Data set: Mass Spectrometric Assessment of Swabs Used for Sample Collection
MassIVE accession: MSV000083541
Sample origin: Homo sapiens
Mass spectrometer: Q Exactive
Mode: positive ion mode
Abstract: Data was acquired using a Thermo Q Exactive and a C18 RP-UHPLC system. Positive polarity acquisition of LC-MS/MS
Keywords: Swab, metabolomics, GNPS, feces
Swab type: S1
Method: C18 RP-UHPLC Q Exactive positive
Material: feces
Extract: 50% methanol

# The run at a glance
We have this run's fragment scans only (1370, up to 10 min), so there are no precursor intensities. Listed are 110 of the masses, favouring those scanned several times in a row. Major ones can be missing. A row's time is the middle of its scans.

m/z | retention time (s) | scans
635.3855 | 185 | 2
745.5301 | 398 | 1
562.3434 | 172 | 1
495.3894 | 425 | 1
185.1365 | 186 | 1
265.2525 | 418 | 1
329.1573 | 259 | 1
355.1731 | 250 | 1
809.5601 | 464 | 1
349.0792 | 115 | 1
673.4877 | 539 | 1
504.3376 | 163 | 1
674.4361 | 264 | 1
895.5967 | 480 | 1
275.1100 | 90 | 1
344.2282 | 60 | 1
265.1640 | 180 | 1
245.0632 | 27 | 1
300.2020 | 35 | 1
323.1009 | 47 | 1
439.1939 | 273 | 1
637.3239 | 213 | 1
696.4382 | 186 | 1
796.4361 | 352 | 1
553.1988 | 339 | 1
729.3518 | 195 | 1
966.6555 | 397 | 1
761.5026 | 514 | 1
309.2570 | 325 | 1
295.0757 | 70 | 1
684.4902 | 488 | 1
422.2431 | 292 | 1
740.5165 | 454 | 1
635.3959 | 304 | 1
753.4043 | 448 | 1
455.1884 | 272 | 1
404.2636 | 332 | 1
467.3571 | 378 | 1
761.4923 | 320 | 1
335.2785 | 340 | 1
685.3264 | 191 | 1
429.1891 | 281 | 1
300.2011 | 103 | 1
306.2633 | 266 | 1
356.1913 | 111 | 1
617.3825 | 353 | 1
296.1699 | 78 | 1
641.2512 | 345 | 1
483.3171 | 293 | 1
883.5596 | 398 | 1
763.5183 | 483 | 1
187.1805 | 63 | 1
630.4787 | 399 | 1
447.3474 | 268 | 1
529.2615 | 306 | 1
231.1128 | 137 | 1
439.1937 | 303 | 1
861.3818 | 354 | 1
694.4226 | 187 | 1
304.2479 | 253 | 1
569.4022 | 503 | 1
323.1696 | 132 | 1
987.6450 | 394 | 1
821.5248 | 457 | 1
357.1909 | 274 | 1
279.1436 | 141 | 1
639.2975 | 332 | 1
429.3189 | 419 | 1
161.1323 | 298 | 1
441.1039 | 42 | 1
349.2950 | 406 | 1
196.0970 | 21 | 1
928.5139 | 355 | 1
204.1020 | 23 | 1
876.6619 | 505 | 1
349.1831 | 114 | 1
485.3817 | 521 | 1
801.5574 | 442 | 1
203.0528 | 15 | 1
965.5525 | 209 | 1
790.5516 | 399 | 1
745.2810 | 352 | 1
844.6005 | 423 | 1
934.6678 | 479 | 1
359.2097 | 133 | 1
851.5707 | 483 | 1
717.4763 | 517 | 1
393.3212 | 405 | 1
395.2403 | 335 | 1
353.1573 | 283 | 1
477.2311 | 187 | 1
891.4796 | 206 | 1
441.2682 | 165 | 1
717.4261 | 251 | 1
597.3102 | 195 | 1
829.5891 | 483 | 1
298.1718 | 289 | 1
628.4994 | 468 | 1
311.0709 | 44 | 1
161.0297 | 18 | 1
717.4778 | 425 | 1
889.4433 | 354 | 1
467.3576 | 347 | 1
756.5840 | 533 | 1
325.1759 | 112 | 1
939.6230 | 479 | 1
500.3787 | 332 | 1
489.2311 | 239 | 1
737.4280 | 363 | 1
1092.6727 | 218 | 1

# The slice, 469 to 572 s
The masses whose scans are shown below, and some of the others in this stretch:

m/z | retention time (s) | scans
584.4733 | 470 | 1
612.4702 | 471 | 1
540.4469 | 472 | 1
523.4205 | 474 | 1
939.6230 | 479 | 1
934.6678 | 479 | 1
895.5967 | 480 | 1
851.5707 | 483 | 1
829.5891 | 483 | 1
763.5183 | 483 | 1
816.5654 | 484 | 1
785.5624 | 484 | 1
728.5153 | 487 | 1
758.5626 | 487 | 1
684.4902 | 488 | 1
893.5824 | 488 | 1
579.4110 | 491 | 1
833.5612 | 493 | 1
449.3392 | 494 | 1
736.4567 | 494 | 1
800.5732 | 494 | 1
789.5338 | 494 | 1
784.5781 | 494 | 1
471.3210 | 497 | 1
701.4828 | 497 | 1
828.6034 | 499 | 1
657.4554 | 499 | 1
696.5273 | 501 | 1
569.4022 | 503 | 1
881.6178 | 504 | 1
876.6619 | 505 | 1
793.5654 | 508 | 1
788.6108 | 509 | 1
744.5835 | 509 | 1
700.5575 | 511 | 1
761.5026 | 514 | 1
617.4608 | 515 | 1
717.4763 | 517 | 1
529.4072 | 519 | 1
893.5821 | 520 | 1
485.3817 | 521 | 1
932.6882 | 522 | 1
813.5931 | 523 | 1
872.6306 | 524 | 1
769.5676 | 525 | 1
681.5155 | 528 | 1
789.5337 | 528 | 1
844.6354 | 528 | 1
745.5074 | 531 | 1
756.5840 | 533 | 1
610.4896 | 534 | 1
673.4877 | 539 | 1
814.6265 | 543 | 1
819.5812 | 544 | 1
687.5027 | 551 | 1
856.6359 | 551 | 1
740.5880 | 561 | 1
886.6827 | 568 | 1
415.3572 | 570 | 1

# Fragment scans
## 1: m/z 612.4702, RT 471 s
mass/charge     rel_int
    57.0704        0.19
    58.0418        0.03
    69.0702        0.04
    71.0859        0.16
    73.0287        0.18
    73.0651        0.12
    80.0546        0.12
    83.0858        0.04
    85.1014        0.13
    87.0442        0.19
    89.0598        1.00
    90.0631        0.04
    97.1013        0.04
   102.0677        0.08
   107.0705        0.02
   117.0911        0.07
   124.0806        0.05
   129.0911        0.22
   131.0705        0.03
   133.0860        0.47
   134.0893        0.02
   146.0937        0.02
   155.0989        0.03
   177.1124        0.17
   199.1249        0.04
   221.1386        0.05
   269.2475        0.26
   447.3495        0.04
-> Level 3: related to the [M+NH4]+ ion of Polidocanol, CCCCCCCCCCCCOCCOCCOCCOCCOCCOCCOCCOCCOCCO, with +C (+12.0000 Da). That gives C31H62O10 ([M+NH4]+). The link is tentative.
Annotated peaks: m/z 57.0704 C4H9+ | m/z 69.0702 C5H9+ | m/z 71.0859 C5H11+ | m/z 73.0651 C4H9O+ | m/z 83.0858 C6H11+ | m/z 85.1014 C6H13+ | m/z 87.0442 C4H7O2+ | m/z 89.0598 C4H9O2+ | m/z 97.1013 C7H13+ | m/z 107.0705 C4H11O3+ | m/z 117.0911 C6H13O2+ | m/z 129.0911 C7H13O2+ | m/z 131.0705 C6H11O3+ | m/z 221.1386 C10H21O5+ | m/z 269.2475 C17H33O2+

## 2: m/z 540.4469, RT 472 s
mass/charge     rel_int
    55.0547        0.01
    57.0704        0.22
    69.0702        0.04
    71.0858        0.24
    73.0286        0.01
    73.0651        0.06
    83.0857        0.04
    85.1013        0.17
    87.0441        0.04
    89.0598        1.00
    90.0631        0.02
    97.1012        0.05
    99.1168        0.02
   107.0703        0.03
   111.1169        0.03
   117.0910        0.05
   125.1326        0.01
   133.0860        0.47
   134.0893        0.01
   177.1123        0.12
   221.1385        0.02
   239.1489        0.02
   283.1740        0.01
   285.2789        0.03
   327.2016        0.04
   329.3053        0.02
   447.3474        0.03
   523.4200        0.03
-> C28H62NO8+; most likely C28H58O8 as [M+NH4]+. No structure assigned.
Annotated peaks: m/z 57.0704 C4H9+ | m/z 69.0702 C5H9+ | m/z 71.0858 C5H11+ | m/z 73.0651 C4H9O+ | m/z 83.0857 C6H11+ | m/z 85.1013 C6H13+ | m/z 87.0441 C4H7O2+ | m/z 97.1012 C7H13+ | m/z 117.0910 C6H13O2+
Candidates for C28H58O8 [M+NH4]+, with the chance of each: 0.48 CCCCCCCCCCCCCCOCCOCCOCCOCCOCCOCCOCCO | 0.52 something else

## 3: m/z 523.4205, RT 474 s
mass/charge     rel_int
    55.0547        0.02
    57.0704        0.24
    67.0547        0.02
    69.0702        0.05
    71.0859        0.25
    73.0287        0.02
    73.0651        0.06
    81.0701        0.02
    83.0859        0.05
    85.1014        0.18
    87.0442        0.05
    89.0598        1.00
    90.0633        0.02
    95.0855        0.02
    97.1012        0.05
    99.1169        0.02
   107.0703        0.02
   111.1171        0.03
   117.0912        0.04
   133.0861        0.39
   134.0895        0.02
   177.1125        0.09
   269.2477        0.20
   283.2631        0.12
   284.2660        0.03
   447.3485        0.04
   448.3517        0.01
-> Appears at about the same time as scan 2, and together they fit one molecule, C28H58O8, as [M+NH4]+ there and [M+H]+ here. The ion is then C28H59O8+.
Annotated peaks: m/z 57.0704 C4H9+ | m/z 69.0702 C5H9+ | m/z 71.0859 C5H11+ | m/z 73.0651 C4H9O+ | m/z 83.0859 C6H11+ | m/z 85.1014 C6H13+ | m/z 87.0442 C4H7O2+ | m/z 97.1012 C7H13+ | m/z 117.0912 C6H13O2+ | m/z 269.2477 C17H33O2+ | m/z 283.2631 C18H35O2+
Candidates for C28H58O8 [M+H]+, with the chance of each: 0.48 CCCCCCCCCCCCCCOCCOCCOCCOCCOCCOCCOCCO | 0.03 CCCCCCCCCCCC(C)COCCOCCOCCOCCOCCOCCOCCO (in silico) | 0.49 something else

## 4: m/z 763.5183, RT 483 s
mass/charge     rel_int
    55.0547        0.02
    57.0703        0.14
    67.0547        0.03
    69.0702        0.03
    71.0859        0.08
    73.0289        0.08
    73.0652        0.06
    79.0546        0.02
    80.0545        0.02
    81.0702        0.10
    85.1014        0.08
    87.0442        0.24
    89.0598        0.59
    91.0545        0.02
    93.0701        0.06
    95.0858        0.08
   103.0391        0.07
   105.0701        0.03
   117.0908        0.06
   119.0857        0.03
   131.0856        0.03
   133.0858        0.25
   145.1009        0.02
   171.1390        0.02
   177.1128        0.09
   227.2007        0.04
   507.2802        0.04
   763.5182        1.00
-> [M+Na]+ of C38H76O13; a weak lead is CCCCCCCCCCCCCCCC(=O)OCCOCCOCCOCCOCCOCCOCCOCCOCCOCCOCCO or something close to it. Another ion of the same compound would help confirm this.
Annotated peaks: m/z 57.0703 C4H9+ | m/z 67.0547 C5H7+ | m/z 69.0702 C5H9+ | m/z 71.0859 C5H11+ | m/z 73.0289 C3H5O2+ | m/z 73.0652 C4H9O+ | m/z 79.0546 C6H7+ | m/z 81.0702 C6H9+ | m/z 85.1014 C6H13+ | m/z 87.0442 C4H7O2+ | m/z 89.0598 C4H9O2+ | m/z 91.0545 C7H7+ | m/z 93.0701 C7H9+ | m/z 95.0858 C7H11+ | m/z 103.0391 C4H7O3+ | m/z 105.0701 C8H9+ | m/z 117.0908 C6H13O2+ | m/z 119.0857 C9H11+ | m/z 131.0856 C10H11+ | m/z 145.1009 C11H13+ | m/z 227.2007 C14H27O2+ | m/z 507.2802 C22H44NaO11+ | m/z 763.5182 C38H76NaO13+ precursor

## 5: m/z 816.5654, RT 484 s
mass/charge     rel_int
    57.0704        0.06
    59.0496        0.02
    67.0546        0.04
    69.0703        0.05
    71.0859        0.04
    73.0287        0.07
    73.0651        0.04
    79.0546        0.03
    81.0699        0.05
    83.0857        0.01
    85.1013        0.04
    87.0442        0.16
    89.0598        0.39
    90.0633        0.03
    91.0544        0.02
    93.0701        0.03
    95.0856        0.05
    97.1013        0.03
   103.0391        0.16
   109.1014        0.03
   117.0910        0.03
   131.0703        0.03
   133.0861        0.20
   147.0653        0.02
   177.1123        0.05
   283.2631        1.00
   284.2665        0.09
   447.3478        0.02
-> C40H82NO15+; most likely C40H78O15 as [M+NH4]+. No structure assigned.
Annotated peaks: m/z 57.0704 C4H9+ | m/z 69.0703 C5H9+ | m/z 71.0859 C5H11+ | m/z 73.0287 C3H5O2+ | m/z 81.0699 C6H9+ | m/z 87.0442 C4H7O2+ | m/z 89.0598 C4H9O2+ | m/z 95.0856 C7H11+ | m/z 103.0391 C4H7O3+ | m/z 283.2631 C18H35O2+
Candidates for C40H78O15 [M+NH4]+, with the chance of each: 0.49 CCCCCCCCCCCCCCCC(=O)OCCOCCOCCOCCOCCOCCOCCOCCOCCOCCOCCOCC(=O)O | 0.51 something else

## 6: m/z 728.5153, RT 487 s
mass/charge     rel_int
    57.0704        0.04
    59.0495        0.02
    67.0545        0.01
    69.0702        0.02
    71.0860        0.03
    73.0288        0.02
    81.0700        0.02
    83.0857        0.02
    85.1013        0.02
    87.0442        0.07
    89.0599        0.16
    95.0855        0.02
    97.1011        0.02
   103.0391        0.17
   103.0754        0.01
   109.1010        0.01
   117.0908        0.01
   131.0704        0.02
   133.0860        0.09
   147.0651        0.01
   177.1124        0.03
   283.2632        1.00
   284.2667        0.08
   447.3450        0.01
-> [M+NH4]+ of C36H70O13; a weak lead is CCCCCCCCCCCCCCCC(=O)OCCOCCOCCOCCOCCOCCOCCOCCOCCOCC(=O)O or something close to it.
Annotated peaks: m/z 57.0704 C4H9+ | m/z 87.0442 C4H7O2+ | m/z 89.0599 C4H9O2+ | m/z 103.0391 C4H7O3+ | m/z 283.2632 C18H35O2+

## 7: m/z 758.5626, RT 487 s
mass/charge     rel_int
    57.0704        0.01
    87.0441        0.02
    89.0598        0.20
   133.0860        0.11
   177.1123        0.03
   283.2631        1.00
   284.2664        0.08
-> Appears at about the same time as scan 4, and together they fit one molecule, C38H76O13, as [M+Na]+ there and [M+NH4]+ here. [M+NH4]+ of C38H76O13; probably CCCCCCCCCCCCCCCC(=O)OCCOCCOCCOCCOCCOCCOCCOCCOCCOCCOCCO or a near isomer.
Annotated peaks: m/z 89.0598 C4H9O2+ | m/z 283.2631 C18H35O2+

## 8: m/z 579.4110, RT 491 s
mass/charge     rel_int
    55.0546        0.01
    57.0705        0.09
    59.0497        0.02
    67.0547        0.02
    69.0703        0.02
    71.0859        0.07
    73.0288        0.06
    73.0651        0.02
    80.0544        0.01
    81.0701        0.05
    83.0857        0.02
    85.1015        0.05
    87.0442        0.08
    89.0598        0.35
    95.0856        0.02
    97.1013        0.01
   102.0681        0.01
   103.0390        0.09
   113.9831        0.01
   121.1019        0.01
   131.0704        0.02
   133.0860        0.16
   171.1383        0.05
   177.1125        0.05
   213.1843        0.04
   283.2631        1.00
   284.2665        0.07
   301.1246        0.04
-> Ion formula C30H59O10+; adduct and structure open.
Annotated peaks: m/z 57.0705 C4H9+ | m/z 71.0859 C5H11+ | m/z 73.0288 C3H5O2+ | m/z 81.0701 C6H9+ | m/z 85.1015 C6H13+ | m/z 87.0442 C4H7O2+ | m/z 89.0598 C4H9O2+ | m/z 103.0390 C4H7O3+ | m/z 171.1383 C10H19O2+ | m/z 213.1843 C13H25O2+ | m/z 283.2631 C18H35O2+

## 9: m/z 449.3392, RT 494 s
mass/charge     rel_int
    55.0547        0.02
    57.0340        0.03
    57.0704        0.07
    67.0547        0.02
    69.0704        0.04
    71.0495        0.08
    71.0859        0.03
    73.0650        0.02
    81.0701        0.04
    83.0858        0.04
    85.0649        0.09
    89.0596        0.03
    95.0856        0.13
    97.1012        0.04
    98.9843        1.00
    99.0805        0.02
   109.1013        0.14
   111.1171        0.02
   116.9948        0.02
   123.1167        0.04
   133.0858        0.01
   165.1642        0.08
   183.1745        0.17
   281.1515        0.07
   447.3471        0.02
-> Tentative composition C29H46NaO2+. Another ion of the same compound would help confirm this.
Annotated peaks: m/z 57.0704 C4H9+ | m/z 69.0704 C5H9+ | m/z 71.0495 C4H7O+ | m/z 81.0701 C6H9+ | m/z 83.0858 C6H11+ | m/z 85.0649 C5H9O+ | m/z 95.0856 C7H11+ | m/z 97.1012 C7H13+ | m/z 109.1013 C8H13+ | m/z 165.1642 C12H21+ | m/z 183.1745 C12H23O+ | m/z 281.1515 C17H22NaO2+

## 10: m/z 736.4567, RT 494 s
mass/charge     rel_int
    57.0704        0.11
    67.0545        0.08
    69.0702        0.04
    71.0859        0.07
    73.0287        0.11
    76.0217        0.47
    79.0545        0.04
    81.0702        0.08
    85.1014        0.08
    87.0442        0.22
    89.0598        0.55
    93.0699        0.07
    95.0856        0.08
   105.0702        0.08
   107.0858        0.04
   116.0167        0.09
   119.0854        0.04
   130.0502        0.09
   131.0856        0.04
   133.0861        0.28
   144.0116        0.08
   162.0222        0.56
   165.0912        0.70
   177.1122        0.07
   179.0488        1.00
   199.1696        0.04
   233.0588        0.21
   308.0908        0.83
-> Ion formula C39H66N3O8S+; adduct and structure open.
Annotated peaks: m/z 57.0704 C4H9+ | m/z 67.0545 C5H7+ | m/z 71.0859 C5H11+ | m/z 73.0287 C3H5O2+ | m/z 76.0217 C2H6NS+ | m/z 81.0702 C6H9+ | m/z 85.1014 C6H13+ | m/z 87.0442 C4H7O2+ | m/z 93.0699 C7H9+ | m/z 95.0856 C7H11+ | m/z 105.0702 C8H9+ | m/z 107.0858 C8H11+ | m/z 116.0167 C4H6NOS+ | m/z 130.0502 C5H8NO3+ | m/z 131.0856 C10H11+ | m/z 144.0116 C5H6NO2S+ | m/z 162.0222 C5H8NO3S+ | m/z 165.0912 C10H13O2+ | m/z 233.0588 C8H13N2O4S+ | m/z 308.0908 C10H18N3O6S+

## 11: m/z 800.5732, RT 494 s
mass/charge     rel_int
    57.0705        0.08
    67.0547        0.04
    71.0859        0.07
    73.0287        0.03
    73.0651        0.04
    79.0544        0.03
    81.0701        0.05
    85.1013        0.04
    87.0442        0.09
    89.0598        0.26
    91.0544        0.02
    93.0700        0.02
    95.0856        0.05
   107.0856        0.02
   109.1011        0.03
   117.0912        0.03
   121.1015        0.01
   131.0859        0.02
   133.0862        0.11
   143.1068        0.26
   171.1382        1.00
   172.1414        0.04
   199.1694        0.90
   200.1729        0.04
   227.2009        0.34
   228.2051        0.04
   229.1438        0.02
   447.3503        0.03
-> C40H82NO14+; most likely C40H78O14 as [M+NH4]+. No structure assigned.
Annotated peaks: m/z 57.0705 C4H9+ | m/z 67.0547 C5H7+ | m/z 71.0859 C5H11+ | m/z 81.0701 C6H9+ | m/z 85.1013 C6H13+ | m/z 87.0442 C4H7O2+ | m/z 89.0598 C4H9O2+ | m/z 95.0856 C7H11+ | m/z 143.1068 C8H15O2+ | m/z 171.1382 C10H19O2+ | m/z 199.1694 C12H23O2+ | m/z 227.2009 C14H27O2+
Candidates for C40H78O14 [M+NH4]+, with the chance of each: 0.47 CCCCCCCCCC(=O)OCCOCCOCCOCCOCCOCCOCCOCCOCCOCCOCCOC(=O)CCCCCCC | 0.18 CCCCCCCCCCCC(=O)OCCOCCOCCOCCOCCOCCOCCOCCOCCOCCOCCOC(=O)CCCCC | 0.08 CCCCCCCCCC(=O)OCCOCCOCCOCCOCCOCCOCCOCCOCCOCCOCCOC(=O)C(CC)CCCC | 0.27 something else

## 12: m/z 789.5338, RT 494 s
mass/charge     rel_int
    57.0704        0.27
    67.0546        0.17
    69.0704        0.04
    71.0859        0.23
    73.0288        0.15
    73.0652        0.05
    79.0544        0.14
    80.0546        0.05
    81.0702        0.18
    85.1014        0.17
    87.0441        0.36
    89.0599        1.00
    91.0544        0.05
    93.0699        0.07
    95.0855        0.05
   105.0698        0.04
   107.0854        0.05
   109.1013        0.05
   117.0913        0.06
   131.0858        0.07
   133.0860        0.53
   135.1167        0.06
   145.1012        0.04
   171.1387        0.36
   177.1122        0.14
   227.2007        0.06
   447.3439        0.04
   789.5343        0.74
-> C40H78NaO13+; most likely C40H78O13 as [M+Na]+. No structure assigned. Another ion of the same compound would help confirm this.
Annotated peaks: m/z 57.0704 C4H9+ | m/z 67.0546 C5H7+ | m/z 69.0704 C5H9+ | m/z 71.0859 C5H11+ | m/z 73.0288 C3H5O2+ | m/z 73.0652 C4H9O+ | m/z 79.0544 C6H7+ | m/z 81.0702 C6H9+ | m/z 85.1014 C6H13+ | m/z 87.0441 C4H7O2+ | m/z 89.0599 C4H9O2+ | m/z 91.0544 C7H7+ | m/z 93.0699 C7H9+ | m/z 95.0855 C7H11+ | m/z 105.0698 C8H9+ | m/z 107.0854 C8H11+ | m/z 109.1013 C8H13+ | m/z 117.0913 C6H13O2+ | m/z 131.0858 C10H11+ | m/z 135.1167 C10H15+ | m/z 145.1012 C11H13+ | m/z 171.1387 C10H19O2+ | m/z 227.2007 C14H27O2+ | m/z 447.3439 C26H48NaO4+ | m/z 789.5343 C40H78NaO13+ precursor

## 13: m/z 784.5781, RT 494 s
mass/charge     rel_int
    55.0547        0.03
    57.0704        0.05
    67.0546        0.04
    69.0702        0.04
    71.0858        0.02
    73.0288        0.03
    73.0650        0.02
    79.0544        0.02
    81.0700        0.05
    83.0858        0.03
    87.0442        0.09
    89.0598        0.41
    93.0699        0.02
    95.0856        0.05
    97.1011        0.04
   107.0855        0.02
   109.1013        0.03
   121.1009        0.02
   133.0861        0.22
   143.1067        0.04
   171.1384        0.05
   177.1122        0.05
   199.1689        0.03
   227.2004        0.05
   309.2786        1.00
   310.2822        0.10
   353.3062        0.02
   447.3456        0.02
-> Appears at about the same time as scan 12, and together they fit one molecule, C40H78O13, as [M+Na]+ there and [M+NH4]+ here. That would make the ion C40H82NO13+.
Annotated peaks: m/z 57.0704 C4H9+ | m/z 69.0702 C5H9+ | m/z 81.0700 C6H9+ | m/z 87.0442 C4H7O2+ | m/z 89.0598 C4H9O2+ | m/z 95.0856 C7H11+ | m/z 171.1384 C10H19O2+ | m/z 227.2004 C14H27O2+ | m/z 309.2786 C20H37O2+
Candidates for C40H78O13 [M+NH4]+, with the chance of each: 0.20 CCCCCCCCC=CCCCCCCCC(=O)OCCOCCOCCOCCOCCOCCOCCOCCOCCOCCOCCO (in silico) | 0.80 something else

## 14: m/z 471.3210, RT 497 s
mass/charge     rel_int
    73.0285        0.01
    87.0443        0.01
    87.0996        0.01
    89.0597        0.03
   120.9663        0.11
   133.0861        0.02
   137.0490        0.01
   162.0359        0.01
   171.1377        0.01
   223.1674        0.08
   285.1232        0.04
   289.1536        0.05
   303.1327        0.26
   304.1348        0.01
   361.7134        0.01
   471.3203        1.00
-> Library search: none. Formula: undetermined. By mass alone: 89.0597 C4H9O2+, 87.0443 C4H7O2+.

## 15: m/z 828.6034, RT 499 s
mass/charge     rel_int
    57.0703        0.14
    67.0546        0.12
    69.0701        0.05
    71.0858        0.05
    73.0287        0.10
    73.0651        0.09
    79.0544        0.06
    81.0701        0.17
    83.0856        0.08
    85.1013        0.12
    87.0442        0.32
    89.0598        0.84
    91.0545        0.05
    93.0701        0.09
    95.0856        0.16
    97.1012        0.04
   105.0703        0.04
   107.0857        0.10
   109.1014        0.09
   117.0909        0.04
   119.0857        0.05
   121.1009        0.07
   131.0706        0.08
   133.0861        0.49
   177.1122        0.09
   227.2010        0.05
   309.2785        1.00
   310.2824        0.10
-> C42H86NO14+; most likely C42H82O14 as [M+NH4]+. No structure assigned.
Annotated peaks: m/z 57.0703 C4H9+ | m/z 67.0546 C5H7+ | m/z 69.0701 C5H9+ | m/z 71.0858 C5H11+ | m/z 73.0287 C3H5O2+ | m/z 73.0651 C4H9O+ | m/z 79.0544 C6H7+ | m/z 81.0701 C6H9+ | m/z 83.0856 C6H11+ | m/z 85.1013 C6H13+ | m/z 87.0442 C4H7O2+ | m/z 89.0598 C4H9O2+ | m/z 91.0545 C7H7+ | m/z 93.0701 C7H9+ | m/z 95.0856 C7H11+ | m/z 97.1012 C7H13+ | m/z 105.0703 C8H9+ | m/z 107.0857 C8H11+ | m/z 109.1014 C8H13+ | m/z 117.0909 C6H13O2+ | m/z 119.0857 C9H11+ | m/z 121.1009 C9H13+ | m/z 131.0706 C6H11O3+ | m/z 227.2010 C14H27O2+ | m/z 309.2785 C20H37O2+

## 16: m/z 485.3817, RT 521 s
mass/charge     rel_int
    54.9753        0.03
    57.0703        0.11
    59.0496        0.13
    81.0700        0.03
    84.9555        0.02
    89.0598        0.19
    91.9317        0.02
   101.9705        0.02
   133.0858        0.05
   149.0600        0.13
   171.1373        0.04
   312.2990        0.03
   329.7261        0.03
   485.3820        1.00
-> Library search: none. Candidate ion formulas, none certain: C28H53O6+, score 0.17; C26H54NaO6+, score 0.15. By mass alone: 89.0598 C4H9O2+, 81.0700 C6H9+, 59.0496 C3H7O+, 57.0703 C4H9+. Often a marker: 89.0598 (polyethylene glycol unit); isomers are possible.

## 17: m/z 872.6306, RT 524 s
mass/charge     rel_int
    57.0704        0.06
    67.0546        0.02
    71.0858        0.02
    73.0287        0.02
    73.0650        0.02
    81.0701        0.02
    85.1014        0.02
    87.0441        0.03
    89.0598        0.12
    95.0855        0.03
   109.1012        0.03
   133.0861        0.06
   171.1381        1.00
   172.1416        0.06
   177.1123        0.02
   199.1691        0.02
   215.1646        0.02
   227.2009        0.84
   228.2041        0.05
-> [M+NH4]+ of C44H86O15; probably CCCCCCCCCCCC(=O)OCCOCCOCCOCCOCCOCCOCCOCCOCCOCCOCCOCCOC(=O)CCCCCCC or a near isomer.
Annotated peaks: m/z 57.0704 C4H9+ | m/z 89.0598 C4H9O2+ | m/z 171.1381 C10H19O2+ | m/z 227.2009 C14H27O2+

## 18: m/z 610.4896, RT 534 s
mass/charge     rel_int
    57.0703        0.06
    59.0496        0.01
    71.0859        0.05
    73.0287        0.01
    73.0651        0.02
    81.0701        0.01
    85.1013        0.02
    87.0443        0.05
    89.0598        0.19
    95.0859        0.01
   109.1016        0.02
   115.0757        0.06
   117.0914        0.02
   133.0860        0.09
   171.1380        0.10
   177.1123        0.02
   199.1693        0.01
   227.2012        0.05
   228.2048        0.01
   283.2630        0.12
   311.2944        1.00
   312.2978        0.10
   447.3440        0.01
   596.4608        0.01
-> [M+NH4]+ of C32H64O9; a weak lead is CCCCCCCCCCCCCCCCCC(=O)OCCOCCOCCOCCOCCOCCOCCO or something close to it.
Annotated peaks: m/z 57.0703 C4H9+ | m/z 71.0859 C5H11+ | m/z 87.0443 C4H7O2+ | m/z 115.0757 C6H11O2+ | m/z 171.1380 C10H19O2+ | m/z 227.2012 C14H27O2+ | m/z 283.2630 C18H35O2+ | m/z 311.2944 C20H39O2+

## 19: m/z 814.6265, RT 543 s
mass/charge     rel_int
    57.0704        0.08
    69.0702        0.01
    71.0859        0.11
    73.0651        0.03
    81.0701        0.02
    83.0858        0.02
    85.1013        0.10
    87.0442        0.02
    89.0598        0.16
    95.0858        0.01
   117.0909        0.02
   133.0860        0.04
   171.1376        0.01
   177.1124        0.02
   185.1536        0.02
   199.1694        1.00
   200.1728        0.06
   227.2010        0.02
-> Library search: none. Formula: undetermined. By mass alone: 89.0598 C4H9O2+, 85.1013 C6H13+, 71.0859 C5H11+, 57.0704 C4H9+. Often a marker: 89.0598 (polyethylene glycol unit); isomers are possible.

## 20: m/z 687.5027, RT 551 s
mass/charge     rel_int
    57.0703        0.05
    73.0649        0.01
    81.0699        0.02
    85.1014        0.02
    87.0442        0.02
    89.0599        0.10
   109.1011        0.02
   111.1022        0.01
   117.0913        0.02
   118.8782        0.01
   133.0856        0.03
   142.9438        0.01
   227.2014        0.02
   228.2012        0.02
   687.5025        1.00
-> Tentative composition C36H72NaO10+. Another ion of the same compound would help confirm this.
Annotated peaks: m/z 57.0703 C4H9+ | m/z 73.0649 C4H9O+ | m/z 81.0699 C6H9+ | m/z 85.1014 C6H13+ | m/z 87.0442 C4H7O2+ | m/z 109.1011 C8H13+ | m/z 117.0913 C6H13O2+ | m/z 227.2014 C14H27O2+ | m/z 687.5025 C36H72NaO10+ precursor

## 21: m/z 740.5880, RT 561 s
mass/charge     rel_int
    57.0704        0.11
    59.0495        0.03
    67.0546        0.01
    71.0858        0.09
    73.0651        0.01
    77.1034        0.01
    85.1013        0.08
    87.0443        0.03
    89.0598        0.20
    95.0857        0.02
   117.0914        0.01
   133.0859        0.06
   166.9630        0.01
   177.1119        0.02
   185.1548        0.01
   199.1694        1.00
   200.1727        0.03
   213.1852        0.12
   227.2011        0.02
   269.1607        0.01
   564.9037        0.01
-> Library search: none. Candidate ion formulas, none certain: C39H82NO11+, score 0.44. By mass alone: 89.0598 C4H9O2+, 85.1013 C6H13+, 71.0858 C5H11+, 57.0704 C4H9+. Often a marker: 89.0598 (polyethylene glycol unit); isomers are possible.

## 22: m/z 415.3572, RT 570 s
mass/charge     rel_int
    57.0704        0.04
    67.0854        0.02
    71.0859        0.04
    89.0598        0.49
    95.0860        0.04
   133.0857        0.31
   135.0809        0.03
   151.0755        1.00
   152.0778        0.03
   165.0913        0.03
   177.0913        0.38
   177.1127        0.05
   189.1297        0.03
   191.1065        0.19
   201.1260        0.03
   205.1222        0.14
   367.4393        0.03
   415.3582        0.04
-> Tentative composition C28H47O2+.
Annotated peaks: m/z 151.0755 C9H11O2+ | m/z 177.0913 C11H13O2+ | m/z 191.1065 C12H15O2+ | m/z 205.1222 C13H17O2+ | m/z 415.3582 C28H47O2+ precursor
Candidates for C28H46O2 [M+H]+, with the chance of each: 0.20 CC(C)=CCCC(C)CCCC(C)CCCC1(C)CCc2c(C)c(O)cc(C)c2O1 | 0.20 CC(=CCCC1(C)CCc2cc(O)c(C)c(C)c2O1)CCCC(C)CCCC(C)C | 0.60 something else

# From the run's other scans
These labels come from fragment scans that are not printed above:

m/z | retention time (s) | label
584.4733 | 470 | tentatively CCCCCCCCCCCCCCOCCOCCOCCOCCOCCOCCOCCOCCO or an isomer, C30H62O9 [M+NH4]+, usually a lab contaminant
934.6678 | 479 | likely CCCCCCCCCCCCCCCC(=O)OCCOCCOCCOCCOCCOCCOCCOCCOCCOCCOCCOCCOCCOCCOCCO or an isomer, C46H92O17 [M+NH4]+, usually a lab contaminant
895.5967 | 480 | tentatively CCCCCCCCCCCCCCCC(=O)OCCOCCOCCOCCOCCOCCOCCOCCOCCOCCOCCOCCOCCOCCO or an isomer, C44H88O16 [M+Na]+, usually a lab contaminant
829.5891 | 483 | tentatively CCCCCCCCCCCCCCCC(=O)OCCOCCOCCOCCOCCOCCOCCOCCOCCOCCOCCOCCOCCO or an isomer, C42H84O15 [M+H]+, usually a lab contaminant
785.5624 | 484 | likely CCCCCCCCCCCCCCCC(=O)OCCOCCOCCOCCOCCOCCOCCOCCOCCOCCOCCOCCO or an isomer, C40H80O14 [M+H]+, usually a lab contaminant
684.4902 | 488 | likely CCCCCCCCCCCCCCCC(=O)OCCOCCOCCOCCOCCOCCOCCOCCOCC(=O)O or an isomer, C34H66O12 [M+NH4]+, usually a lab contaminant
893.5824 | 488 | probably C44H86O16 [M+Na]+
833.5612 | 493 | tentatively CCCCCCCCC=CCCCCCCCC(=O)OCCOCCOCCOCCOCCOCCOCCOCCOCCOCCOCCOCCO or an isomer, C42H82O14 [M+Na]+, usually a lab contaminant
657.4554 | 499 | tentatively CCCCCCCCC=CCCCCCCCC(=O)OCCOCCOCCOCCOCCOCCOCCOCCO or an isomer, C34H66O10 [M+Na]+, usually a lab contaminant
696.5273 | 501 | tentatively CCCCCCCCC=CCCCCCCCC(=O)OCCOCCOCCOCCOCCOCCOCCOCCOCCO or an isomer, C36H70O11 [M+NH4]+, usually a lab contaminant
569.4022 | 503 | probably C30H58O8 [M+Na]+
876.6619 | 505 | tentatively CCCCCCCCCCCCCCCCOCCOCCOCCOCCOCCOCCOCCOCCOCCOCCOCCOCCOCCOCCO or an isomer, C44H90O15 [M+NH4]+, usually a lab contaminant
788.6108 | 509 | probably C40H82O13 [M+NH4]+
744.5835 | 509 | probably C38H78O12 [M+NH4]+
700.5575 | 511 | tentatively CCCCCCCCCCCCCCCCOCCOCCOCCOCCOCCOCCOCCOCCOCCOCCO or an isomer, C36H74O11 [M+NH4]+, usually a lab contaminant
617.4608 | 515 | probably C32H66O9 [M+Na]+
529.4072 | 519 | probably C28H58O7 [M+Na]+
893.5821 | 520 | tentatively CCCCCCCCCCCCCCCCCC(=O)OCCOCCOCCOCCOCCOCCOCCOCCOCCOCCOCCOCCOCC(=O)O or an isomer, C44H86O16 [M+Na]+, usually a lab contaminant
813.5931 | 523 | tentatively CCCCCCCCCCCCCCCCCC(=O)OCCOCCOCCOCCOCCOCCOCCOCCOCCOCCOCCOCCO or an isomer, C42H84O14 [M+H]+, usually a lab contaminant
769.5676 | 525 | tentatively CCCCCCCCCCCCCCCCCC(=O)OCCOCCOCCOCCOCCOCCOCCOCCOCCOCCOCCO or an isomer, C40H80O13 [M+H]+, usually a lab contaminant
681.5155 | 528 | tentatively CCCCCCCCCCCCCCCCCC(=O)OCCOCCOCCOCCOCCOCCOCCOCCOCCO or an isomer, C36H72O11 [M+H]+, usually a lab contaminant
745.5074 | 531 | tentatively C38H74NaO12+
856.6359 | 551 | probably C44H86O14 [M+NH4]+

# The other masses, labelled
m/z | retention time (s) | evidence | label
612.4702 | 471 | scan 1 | probably C31H62O10 [M+NH4]+
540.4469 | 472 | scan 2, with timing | probably [M+NH4]+ of the molecule that gives 523.4205 (C28H58O8)
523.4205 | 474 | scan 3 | probably C28H58O8 [M+H]+
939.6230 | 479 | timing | probably [M+Na]+ of the molecule that gives 934.6678 (C46H92O17), usually a lab contaminant
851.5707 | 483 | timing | probably [M+Na]+ of the molecule that gives 829.5891 (C42H84O15), usually a lab contaminant
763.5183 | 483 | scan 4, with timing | probably [M+Na]+ of the molecule that gives 758.5626 (C38H76O13), usually a lab contaminant
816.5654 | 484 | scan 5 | probably C40H78O15 [M+NH4]+
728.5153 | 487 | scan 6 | tentatively CCCCCCCCCCCCCCCC(=O)OCCOCCOCCOCCOCCOCCOCCOCCOCCOCC(=O)O or an isomer, C36H70O13 [M+NH4]+, usually a lab contaminant
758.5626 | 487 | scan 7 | likely CCCCCCCCCCCCCCCC(=O)OCCOCCOCCOCCOCCOCCOCCOCCOCCOCCOCCO or an isomer, C38H76O13 [M+NH4]+, usually a lab contaminant
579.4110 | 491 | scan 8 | C30H59O10+
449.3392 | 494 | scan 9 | tentatively C29H46NaO2+
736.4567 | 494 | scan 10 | C39H66N3O8S+
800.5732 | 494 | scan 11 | probably C40H78O14 [M+NH4]+
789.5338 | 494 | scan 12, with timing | probably [M+Na]+ of the molecule that gives 784.5781 (C40H78O13)
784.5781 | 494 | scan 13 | probably C40H78O13 [M+NH4]+
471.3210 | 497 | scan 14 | not assigned
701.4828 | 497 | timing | probably [M+Na]+ of the molecule that gives 696.5273 (C36H70O11), usually a lab contaminant
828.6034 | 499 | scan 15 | probably C42H82O14 [M+NH4]+
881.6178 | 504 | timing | probably [M+Na]+ of the molecule that gives 876.6619 (C44H90O15), usually a lab contaminant
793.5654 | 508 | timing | probably [M+Na]+ of the molecule that gives 788.6108 (C40H82O13)
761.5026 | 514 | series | probably a PEG-type polymer or detergent, in a series with steps of C2H4O
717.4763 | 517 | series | probably a PEG-type polymer or detergent, in a series with steps of C2H4O
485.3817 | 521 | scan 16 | not assigned
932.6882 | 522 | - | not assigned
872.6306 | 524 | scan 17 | likely CCCCCCCCCCCC(=O)OCCOCCOCCOCCOCCOCCOCCOCCOCCOCCOCCOCCOC(=O)CCCCCCC or an isomer, C44H86O15 [M+NH4]+, usually a lab contaminant
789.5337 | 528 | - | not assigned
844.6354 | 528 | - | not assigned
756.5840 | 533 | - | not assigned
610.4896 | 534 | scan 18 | tentatively CCCCCCCCCCCCCCCCCC(=O)OCCOCCOCCOCCOCCOCCOCCO or an isomer, C32H64O9 [M+NH4]+, usually a lab contaminant
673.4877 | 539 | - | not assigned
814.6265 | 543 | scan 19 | not assigned
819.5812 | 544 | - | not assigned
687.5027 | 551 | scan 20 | tentatively C36H72NaO10+
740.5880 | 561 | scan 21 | not assigned
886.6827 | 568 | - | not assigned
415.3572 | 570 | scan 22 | tentatively C28H47O2+

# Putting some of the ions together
- At 474 s, 2 masses probably come from one molecule, C28H58O8: 523.4205 [M+H]+ and 540.4469 [M+NH4]+.
- At 479 s, 2 masses probably come from one molecule, likely CCCCCCCCCCCCCCCC(=O)OCCOCCOCCOCCOCCOCCOCCOCCOCCOCCOCCOCCOCCOCCOCCO or an isomer (C46H92O17), usually a lab contaminant: 934.6678 [M+NH4]+ and 939.6230 [M+Na]+.
- At 483 s, 2 masses probably come from one molecule, tentatively CCCCCCCCCCCCCCCC(=O)OCCOCCOCCOCCOCCOCCOCCOCCOCCOCCOCCOCCOCCO or an isomer (C42H84O15), usually a lab contaminant: 829.5891 [M+H]+ and 851.5707 [M+Na]+.
- At 487 s, 2 masses probably come from one molecule, likely CCCCCCCCCCCCCCCC(=O)OCCOCCOCCOCCOCCOCCOCCOCCOCCOCCOCCO or an isomer (C38H76O13), usually a lab contaminant: 758.5626 [M+NH4]+ and 763.5183 [M+Na]+.
- At 494 s, 2 masses probably come from one molecule, C40H78O13: 784.5781 [M+NH4]+ and 789.5338 [M+Na]+.
- At 501 s, 2 masses probably come from one molecule, tentatively CCCCCCCCC=CCCCCCCCC(=O)OCCOCCOCCOCCOCCOCCOCCOCCOCCO or an isomer (C36H70O11), usually a lab contaminant: 696.5273 [M+NH4]+ and 701.4828 [M+Na]+.
- At 505 s, 2 masses probably come from one molecule, tentatively CCCCCCCCCCCCCCCCOCCOCCOCCOCCOCCOCCOCCOCCOCCOCCOCCOCCOCCOCCO or an isomer (C44H90O15), usually a lab contaminant: 876.6619 [M+NH4]+ and 881.6178 [M+Na]+.
- At 509 s, 2 masses probably come from one molecule, C40H82O13: 788.6108 [M+NH4]+ and 793.5654 [M+Na]+.